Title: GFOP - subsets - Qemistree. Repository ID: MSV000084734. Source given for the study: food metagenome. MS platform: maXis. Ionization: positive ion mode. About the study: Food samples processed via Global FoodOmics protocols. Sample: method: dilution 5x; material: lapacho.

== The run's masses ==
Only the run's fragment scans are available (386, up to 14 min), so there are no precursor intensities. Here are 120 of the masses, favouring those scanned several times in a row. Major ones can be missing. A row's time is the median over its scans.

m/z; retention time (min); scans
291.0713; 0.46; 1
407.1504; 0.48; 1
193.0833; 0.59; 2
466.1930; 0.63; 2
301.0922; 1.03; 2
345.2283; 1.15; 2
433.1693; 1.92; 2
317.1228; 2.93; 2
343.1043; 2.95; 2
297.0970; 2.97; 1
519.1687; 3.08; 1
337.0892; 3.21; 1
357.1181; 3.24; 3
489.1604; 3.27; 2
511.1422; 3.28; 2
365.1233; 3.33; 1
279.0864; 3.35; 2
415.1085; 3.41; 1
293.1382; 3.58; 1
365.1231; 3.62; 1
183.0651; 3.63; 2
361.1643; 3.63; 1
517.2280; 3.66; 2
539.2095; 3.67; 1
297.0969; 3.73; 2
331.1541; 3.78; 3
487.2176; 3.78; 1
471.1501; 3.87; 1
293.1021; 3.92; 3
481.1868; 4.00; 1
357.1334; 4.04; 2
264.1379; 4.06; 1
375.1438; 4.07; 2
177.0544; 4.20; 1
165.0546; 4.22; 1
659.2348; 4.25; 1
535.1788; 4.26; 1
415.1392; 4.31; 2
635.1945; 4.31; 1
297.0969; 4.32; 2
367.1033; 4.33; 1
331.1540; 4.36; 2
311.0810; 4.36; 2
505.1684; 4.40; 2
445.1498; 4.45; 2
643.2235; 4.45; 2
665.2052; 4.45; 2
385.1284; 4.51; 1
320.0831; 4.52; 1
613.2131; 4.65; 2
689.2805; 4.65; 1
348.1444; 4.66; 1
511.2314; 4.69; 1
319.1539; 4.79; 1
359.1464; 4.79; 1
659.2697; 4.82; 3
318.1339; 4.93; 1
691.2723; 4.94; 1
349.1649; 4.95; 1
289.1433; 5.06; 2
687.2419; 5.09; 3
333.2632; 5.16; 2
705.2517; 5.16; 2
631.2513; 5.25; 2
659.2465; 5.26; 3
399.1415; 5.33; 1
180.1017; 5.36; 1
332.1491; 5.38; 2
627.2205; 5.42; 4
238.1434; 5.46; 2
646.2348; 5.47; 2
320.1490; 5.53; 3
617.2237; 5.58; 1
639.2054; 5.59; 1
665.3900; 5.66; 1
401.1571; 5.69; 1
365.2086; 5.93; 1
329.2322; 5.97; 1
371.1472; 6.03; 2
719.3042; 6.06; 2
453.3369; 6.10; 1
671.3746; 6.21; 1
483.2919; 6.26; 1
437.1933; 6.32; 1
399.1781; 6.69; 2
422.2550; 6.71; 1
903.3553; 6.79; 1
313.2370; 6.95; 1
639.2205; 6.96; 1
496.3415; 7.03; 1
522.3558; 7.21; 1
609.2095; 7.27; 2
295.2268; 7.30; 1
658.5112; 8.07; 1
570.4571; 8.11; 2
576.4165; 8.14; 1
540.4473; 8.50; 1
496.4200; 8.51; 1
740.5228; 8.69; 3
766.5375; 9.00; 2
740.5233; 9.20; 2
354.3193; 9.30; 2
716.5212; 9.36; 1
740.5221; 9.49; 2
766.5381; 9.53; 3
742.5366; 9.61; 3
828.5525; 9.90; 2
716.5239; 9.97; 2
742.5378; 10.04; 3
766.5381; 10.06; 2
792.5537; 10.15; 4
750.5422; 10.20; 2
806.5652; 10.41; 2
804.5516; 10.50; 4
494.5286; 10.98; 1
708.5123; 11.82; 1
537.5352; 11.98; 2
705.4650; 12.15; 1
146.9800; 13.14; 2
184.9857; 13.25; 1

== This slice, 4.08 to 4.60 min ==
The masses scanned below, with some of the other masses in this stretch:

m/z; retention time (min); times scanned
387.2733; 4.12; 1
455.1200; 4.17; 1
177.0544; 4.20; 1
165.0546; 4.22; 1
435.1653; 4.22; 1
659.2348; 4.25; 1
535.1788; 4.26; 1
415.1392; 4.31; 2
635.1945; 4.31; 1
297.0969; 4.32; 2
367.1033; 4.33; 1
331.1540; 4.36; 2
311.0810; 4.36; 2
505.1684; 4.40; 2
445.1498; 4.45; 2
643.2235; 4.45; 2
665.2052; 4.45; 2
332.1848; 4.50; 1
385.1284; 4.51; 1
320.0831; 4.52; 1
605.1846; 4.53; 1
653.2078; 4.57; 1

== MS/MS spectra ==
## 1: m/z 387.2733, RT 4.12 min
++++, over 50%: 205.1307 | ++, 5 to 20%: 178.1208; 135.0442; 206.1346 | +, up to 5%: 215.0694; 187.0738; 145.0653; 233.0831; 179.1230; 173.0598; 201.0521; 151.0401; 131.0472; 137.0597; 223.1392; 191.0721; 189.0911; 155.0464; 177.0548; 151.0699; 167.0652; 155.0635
Composition C20H36N4NaO2+; not identified further.

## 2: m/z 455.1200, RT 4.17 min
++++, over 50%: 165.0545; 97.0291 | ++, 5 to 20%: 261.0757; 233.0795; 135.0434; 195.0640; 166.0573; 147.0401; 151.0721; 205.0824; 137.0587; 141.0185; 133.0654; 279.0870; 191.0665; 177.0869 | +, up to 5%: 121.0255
Small ions: 141.0185 C6H5O4+, 97.0291 C5H5O2+. Formula: undetermined. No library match.

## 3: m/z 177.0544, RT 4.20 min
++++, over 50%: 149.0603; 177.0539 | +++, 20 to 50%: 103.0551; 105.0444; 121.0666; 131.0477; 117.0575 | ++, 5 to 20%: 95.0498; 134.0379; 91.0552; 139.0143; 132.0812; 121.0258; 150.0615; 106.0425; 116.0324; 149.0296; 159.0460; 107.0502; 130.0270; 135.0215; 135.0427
Losses from the precursor: CO to 149.0603, C2H2O3 to 103.0551, C3H2O3 to 91.0552. C10H9O3+; most likely C10H8O3 as [M+H]+. No structure assigned.
Ranked candidates for C10H8O3 [M+H]+:
4-Methylumbelliferone, Cc1cc(=O)oc2cc(O)ccc12 0.07
Dictyofuran D, Cc1cc2c(C=O)ccc(O)c2o1 0.03
none of these 0.90

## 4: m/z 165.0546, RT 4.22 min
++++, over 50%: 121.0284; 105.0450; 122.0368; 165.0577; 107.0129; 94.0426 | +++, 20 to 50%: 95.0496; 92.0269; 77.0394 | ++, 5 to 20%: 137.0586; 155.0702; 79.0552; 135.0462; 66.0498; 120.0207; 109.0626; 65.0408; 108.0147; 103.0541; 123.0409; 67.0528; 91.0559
Losses from the precursor: CO to 137.0586, C3H2O3 to 79.0552. Small ions: 105.0450 C6H5N2+, 103.0541 C8H7+, 95.0496 C6H7O+. Formula: undetermined. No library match.

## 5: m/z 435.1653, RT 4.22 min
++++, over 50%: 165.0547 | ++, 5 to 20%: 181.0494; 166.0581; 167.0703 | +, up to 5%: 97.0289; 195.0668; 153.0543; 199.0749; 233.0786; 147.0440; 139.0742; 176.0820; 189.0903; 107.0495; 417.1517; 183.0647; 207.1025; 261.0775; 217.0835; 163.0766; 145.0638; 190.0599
Tentative composition C22H27O9+.

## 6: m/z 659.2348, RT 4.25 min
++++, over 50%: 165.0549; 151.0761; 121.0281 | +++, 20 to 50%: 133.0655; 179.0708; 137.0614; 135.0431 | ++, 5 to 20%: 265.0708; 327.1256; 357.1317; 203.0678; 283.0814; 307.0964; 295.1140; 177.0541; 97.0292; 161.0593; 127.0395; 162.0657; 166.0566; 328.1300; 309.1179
Small ions: 127.0395 C6H7O3+. Formula: undetermined. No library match.

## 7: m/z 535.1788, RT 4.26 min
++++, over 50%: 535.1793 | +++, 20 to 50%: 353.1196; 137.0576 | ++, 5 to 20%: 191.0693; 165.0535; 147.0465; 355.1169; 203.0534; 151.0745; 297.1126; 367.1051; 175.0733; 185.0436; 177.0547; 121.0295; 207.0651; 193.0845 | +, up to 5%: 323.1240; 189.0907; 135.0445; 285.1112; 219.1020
Losses from the precursor: C6H12O6 to 355.1169. C24H32NaO12+; most likely C24H32O12 as [M+Na]+. No structure assigned. This scan alone may not settle the call.

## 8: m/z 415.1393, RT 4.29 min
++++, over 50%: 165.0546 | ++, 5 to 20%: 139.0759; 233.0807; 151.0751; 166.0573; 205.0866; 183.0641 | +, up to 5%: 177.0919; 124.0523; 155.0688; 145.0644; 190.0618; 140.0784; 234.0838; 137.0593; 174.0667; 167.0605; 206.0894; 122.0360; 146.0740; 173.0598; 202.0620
Composition C22H23O8+; not identified further.

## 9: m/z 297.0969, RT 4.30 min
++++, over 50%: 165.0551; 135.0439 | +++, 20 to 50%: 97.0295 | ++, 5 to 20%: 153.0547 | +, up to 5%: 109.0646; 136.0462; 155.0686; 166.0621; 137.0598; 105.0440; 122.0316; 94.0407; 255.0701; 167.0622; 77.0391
Losses from the precursor: C5H8O4 to 165.0551, C6H10O5 to 135.0439. Tentative composition C14H17O7+.

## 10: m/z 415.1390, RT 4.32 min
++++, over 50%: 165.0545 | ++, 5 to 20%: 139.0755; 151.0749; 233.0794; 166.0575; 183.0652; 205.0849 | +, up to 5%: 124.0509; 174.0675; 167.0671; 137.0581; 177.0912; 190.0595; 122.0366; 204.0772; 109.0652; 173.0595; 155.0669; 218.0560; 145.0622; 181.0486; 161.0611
Composition C22H23O8+; not identified further.

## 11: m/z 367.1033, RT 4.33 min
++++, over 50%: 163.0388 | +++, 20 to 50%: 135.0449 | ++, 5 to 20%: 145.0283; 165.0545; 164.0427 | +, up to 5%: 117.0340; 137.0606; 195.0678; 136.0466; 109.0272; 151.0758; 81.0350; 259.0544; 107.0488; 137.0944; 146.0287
Composition C17H19O9+; not identified further.

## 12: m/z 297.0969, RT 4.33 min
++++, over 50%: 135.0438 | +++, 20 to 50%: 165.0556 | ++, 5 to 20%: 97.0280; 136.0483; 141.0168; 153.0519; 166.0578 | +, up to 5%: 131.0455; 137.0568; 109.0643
Losses from the precursor: C5H8O4 to 165.0556, C6H10O5 to 135.0438. Formula: undetermined. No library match.

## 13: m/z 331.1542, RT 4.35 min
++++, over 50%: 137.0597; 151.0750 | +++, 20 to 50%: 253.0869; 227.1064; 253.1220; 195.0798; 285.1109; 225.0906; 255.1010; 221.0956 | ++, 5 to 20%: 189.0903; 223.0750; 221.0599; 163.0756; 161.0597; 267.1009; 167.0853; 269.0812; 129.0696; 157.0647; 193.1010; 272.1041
Composition C19H23O5+; not identified further.

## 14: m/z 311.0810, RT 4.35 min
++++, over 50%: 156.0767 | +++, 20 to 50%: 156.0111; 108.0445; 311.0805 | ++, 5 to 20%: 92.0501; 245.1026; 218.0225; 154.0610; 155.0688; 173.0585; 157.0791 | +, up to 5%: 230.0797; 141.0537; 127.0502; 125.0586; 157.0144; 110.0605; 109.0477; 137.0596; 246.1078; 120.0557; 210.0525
[M+H]+ of C12H14N4O4S, probably Sulfadimethoxine, COc1cc(NS(=O)(=O)c2ccc(N)cc2)nc(OC)n1. Class: Benzene and substituted derivatives.
Ranked candidates for C12H14N4O4S [M+H]+:
Sulfadimethoxine, COc1cc(NS(=O)(=O)c2ccc(N)cc2)nc(OC)n1 0.79
sulphamoprine, COc1cc(OC)nc(NS(=O)(=O)c2ccc(N)cc2)n1 0.09
Sulfadoxine, COc1ncnc(NS(=O)(=O)c2ccc(N)cc2)c1OC 0.05
none of these 0.07

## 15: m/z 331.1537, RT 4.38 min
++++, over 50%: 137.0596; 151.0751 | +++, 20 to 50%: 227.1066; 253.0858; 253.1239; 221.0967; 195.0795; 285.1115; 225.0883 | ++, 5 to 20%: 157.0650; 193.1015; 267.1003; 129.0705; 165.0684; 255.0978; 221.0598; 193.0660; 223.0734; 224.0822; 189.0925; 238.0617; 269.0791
Composition C19H23O5+; not identified further.

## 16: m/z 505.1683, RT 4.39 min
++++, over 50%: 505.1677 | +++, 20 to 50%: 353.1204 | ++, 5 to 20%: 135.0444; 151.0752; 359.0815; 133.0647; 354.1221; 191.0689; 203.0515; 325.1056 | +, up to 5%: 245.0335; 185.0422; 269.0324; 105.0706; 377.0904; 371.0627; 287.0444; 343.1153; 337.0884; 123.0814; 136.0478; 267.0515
Losses from the precursor: C6H10O5 to 343.1153, C6H12O6 to 325.1056. [M+Na]+ of C23H30O11; a weak lead is 6-o-(4-methoxybenzoyl)ajugol, COc1ccc(C(=O)OC2CC(C)(O)C3C(OC4OC(CO)C(O)C(O)C4O)OC=CC23)cc1 or something close to it. Class: Prenol lipids.
Ranked candidates for C23H30O11 [M+Na]+:
6-o-(4-methoxybenzoyl)ajugol, COc1ccc(C(=O)OC2CC(C)(O)C3C(OC4OC(CO)C(O)C(O)C4O)OC=CC23)cc1 0.35
none of these 0.65

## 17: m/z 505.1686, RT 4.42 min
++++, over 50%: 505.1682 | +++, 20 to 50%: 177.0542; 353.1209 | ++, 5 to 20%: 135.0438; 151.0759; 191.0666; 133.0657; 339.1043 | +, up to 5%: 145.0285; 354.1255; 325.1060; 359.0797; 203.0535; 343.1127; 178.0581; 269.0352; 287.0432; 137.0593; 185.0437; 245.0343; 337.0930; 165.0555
Losses from the precursor: C6H12O6 to 325.1060. [M+Na]+ of C23H30O11; a weak lead is 6-o-(4-methoxybenzoyl)ajugol, COc1ccc(C(=O)OC2CC(C)(O)C3C(OC4OC(CO)C(O)C(O)C4O)OC=CC23)cc1 or something close to it. Class: Prenol lipids.
Ranked candidates for C23H30O11 [M+Na]+:
6-o-(4-methoxybenzoyl)ajugol, COc1ccc(C(=O)OC2CC(C)(O)C3C(OC4OC(CO)C(O)C(O)C4O)OC=CC23)cc1 0.35
none of these 0.65

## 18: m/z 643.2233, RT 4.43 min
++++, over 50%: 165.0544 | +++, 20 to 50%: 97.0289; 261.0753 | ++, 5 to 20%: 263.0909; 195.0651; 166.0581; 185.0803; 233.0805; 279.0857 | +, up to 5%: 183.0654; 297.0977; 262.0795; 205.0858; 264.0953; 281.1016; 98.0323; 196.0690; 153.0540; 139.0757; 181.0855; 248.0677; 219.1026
[M+H]+ of C29H38O16; a weak lead is COc1ccc(C(=O)OCC2(O)COC(OCC3OC(Oc4cc(OC)c(OC)c(OC)c4)C(O)C(O)C3O)C2O)cc1OC or something close to it. Class: Tannins.
Ranked candidates for C29H38O16 [M+H]+:
COc1ccc(C(=O)OCC2(O)COC(OCC3OC(Oc4cc(OC)c(OC)c(OC)c4)C(O)C(O)C3O)C2O)cc1OC 0.28
none of these 0.72

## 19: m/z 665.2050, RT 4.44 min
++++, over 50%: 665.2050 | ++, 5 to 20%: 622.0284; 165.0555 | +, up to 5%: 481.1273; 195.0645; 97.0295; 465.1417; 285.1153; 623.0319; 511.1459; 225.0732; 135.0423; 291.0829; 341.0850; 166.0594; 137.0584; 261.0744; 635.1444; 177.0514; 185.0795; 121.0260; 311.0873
Appears at about the same time as scan 18, and the two masses fit one molecule, C29H38O16, as [M+H]+ there and [M+Na]+ here. The ion is then C29H38NaO16+.

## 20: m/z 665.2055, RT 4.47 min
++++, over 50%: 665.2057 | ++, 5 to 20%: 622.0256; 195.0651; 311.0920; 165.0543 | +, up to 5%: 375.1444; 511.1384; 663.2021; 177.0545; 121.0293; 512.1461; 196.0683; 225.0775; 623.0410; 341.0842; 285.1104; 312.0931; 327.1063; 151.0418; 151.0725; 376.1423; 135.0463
Appears at about the same time as scan 18, and the two masses fit one molecule, C29H38O16, as [M+H]+ there and [M+Na]+ here. So this ion is probably C29H38NaO16+.

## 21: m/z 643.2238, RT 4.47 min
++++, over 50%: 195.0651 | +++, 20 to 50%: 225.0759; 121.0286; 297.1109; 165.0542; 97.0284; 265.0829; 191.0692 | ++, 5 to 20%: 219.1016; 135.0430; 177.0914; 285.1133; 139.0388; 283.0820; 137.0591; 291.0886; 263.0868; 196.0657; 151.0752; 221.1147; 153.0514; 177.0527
Composition C29H39O16+; not identified further. Class: Tannins.

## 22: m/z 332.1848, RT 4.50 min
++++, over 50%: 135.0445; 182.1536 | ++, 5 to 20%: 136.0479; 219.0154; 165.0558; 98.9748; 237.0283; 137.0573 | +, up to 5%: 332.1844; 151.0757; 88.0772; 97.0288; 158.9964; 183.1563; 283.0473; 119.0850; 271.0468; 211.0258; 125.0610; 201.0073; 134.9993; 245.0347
Tentative composition C19H26NO4+.

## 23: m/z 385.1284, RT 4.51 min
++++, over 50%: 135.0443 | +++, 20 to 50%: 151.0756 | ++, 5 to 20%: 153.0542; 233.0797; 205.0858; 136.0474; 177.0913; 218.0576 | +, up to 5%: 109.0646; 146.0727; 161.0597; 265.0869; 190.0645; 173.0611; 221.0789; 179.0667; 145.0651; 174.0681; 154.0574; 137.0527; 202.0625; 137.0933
C21H21O7+; most likely C21H20O7 as [M+H]+. No structure assigned.

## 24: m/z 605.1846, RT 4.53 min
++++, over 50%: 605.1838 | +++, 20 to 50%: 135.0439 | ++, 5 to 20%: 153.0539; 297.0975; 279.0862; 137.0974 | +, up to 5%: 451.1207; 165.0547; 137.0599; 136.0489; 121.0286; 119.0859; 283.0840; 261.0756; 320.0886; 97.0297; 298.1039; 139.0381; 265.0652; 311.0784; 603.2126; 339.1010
C27H34NaO14+; most likely C27H34O14 as [M+Na]+. No structure assigned.

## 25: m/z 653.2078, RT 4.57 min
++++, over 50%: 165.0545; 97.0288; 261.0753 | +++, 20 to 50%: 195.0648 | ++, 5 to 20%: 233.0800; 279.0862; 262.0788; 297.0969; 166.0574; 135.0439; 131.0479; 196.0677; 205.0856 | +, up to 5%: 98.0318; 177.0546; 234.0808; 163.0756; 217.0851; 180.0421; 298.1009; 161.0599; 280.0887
[M+H]+ of C30H36O16; a weak lead is COc1ccc(C(=O)OCC2(O)COC(OCC3OC(Oc4cc(O)c5c(c4)CC(C)OC5=O)C(O)C(O)C3O)C2O)cc1OC or something close to it. Class: Tannins.
Ranked candidates for C30H36O16 [M+H]+:
COc1ccc(C(=O)OCC2(O)COC(OCC3OC(Oc4cc(O)c5c(c4)CC(C)OC5=O)C(O)C(O)C3O)C2O)cc1OC 0.40
none of these 0.60

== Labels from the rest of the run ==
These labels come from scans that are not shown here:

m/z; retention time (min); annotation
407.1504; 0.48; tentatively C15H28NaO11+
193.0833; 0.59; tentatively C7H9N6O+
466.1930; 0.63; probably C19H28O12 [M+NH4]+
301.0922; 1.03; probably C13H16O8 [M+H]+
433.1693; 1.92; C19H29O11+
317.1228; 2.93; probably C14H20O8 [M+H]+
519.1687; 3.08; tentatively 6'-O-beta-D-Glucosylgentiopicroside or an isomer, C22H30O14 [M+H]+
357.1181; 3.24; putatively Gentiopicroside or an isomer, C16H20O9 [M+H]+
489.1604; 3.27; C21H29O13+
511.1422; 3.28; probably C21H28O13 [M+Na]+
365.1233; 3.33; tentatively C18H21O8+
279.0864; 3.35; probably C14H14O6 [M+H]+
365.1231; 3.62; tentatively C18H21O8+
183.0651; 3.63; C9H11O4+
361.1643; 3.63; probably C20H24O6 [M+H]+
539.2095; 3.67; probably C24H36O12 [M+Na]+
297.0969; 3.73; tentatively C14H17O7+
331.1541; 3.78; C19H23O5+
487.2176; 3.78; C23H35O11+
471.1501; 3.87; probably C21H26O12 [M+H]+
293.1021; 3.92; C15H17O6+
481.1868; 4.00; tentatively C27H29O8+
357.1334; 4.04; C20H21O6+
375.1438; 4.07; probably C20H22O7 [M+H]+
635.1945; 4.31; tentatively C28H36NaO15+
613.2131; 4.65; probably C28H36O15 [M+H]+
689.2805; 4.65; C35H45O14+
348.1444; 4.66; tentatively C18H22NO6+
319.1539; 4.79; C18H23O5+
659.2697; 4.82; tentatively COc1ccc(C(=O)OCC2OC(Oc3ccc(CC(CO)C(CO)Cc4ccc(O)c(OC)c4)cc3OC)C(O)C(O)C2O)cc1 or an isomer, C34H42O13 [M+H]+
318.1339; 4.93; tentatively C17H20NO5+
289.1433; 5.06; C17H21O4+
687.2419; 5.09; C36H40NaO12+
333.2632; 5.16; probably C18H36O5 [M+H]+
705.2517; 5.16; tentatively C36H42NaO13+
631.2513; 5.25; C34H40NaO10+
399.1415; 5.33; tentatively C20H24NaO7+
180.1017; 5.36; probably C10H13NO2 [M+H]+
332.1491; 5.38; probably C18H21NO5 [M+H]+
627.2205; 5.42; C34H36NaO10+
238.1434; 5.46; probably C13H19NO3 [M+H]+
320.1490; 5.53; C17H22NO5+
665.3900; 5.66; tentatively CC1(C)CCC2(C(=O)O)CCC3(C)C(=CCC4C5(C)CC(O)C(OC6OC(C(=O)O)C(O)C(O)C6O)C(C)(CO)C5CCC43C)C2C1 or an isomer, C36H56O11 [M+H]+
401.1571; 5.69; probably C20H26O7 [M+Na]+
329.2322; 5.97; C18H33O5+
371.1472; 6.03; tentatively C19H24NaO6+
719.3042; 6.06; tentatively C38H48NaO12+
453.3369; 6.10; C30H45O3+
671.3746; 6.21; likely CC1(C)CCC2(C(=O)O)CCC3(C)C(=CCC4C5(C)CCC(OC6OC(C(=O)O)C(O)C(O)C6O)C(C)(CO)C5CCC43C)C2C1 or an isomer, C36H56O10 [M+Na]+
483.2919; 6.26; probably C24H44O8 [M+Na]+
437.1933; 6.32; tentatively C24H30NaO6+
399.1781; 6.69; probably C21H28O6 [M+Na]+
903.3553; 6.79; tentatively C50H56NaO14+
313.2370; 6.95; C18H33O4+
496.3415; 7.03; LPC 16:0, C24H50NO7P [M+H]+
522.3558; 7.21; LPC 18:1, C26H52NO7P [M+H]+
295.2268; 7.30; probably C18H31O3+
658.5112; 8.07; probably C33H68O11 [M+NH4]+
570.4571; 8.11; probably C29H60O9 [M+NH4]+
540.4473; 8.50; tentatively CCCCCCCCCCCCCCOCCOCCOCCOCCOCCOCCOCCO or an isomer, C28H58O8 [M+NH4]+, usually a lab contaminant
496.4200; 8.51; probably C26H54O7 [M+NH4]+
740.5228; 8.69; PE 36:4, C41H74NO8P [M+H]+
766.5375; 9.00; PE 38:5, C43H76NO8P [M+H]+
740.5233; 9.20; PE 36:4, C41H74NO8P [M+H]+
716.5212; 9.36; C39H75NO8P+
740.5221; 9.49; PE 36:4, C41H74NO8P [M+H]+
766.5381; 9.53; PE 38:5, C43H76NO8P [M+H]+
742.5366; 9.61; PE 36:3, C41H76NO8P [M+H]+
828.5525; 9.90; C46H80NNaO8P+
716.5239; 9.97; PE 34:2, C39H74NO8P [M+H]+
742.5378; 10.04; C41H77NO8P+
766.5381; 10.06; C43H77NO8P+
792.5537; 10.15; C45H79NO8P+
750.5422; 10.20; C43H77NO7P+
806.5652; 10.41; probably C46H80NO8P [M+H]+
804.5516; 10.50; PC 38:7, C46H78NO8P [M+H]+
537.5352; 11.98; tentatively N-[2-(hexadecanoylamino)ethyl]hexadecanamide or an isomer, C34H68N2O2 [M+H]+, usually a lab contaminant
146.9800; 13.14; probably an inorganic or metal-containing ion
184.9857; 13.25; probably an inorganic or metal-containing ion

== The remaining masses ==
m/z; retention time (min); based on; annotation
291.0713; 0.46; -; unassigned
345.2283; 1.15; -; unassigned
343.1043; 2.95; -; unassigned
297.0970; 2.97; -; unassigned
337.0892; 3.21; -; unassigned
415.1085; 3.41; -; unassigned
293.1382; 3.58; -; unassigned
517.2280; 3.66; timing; probably [M+H]+ of the molecule that gives 539.2095 (C24H36O12)
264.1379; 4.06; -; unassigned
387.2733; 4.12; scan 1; C20H36N4NaO2+
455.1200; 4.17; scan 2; unassigned
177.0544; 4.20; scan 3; probably C10H8O3 [M+H]+
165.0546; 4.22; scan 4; unassigned
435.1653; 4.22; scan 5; tentatively C22H27O9+
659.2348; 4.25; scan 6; unassigned
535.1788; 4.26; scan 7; probably C24H32O12 [M+Na]+
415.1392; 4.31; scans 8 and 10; C22H23O8+
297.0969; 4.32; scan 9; tentatively C14H17O7+
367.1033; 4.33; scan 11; C17H19O9+
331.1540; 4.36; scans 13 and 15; C19H23O5+
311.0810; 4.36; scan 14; likely Sulfadimethoxine, C12H14N4O4S [M+H]+, often an added standard
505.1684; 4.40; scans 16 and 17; tentatively 6-o-(4-methoxybenzoyl)ajugol or an isomer, C23H30O11 [M+Na]+
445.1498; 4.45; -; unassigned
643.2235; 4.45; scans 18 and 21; tentatively COc1ccc(C(=O)OCC2(O)COC(OCC3OC(Oc4cc(OC)c(OC)c(OC)c4)C(O)C(O)C3O)C2O)cc1OC or an isomer, C29H38O16 [M+H]+
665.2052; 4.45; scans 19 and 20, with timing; probably [M+Na]+ of the molecule that gives 643.2235 (C29H38O16)
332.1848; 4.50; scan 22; tentatively C19H26NO4+
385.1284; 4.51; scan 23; probably C21H20O7 [M+H]+
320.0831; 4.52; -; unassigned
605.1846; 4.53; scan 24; probably C27H34O14 [M+Na]+
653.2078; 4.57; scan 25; tentatively COc1ccc(C(=O)OCC2(O)COC(OCC3OC(Oc4cc(O)c5c(c4)CC(C)OC5=O)C(O)C(O)C3O)C2O)cc1OC or an isomer, C30H36O16 [M+H]+
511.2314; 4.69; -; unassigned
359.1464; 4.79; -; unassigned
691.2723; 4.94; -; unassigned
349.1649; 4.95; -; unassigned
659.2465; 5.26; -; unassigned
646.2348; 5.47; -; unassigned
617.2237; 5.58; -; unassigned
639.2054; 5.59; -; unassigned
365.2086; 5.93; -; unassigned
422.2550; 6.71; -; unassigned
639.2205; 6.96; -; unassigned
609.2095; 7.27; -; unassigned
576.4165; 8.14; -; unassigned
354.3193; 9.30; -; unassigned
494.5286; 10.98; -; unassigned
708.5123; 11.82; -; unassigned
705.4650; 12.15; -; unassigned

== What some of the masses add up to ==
- At 3.67 min, 2 masses probably come from one molecule, C24H36O12: 539.2095 [M+Na]+ and 517.2280 [M+H]+.
- At 4.45 min, 2 masses probably come from one molecule, tentatively COc1ccc(C(=O)OCC2(O)COC(OCC3OC(Oc4cc(OC)c(OC)c(OC)c4)C(O)C(O)C3O)C2O)cc1OC or an isomer (C29H38O16): 643.2235 [M+H]+ and 665.2052 [M+Na]+.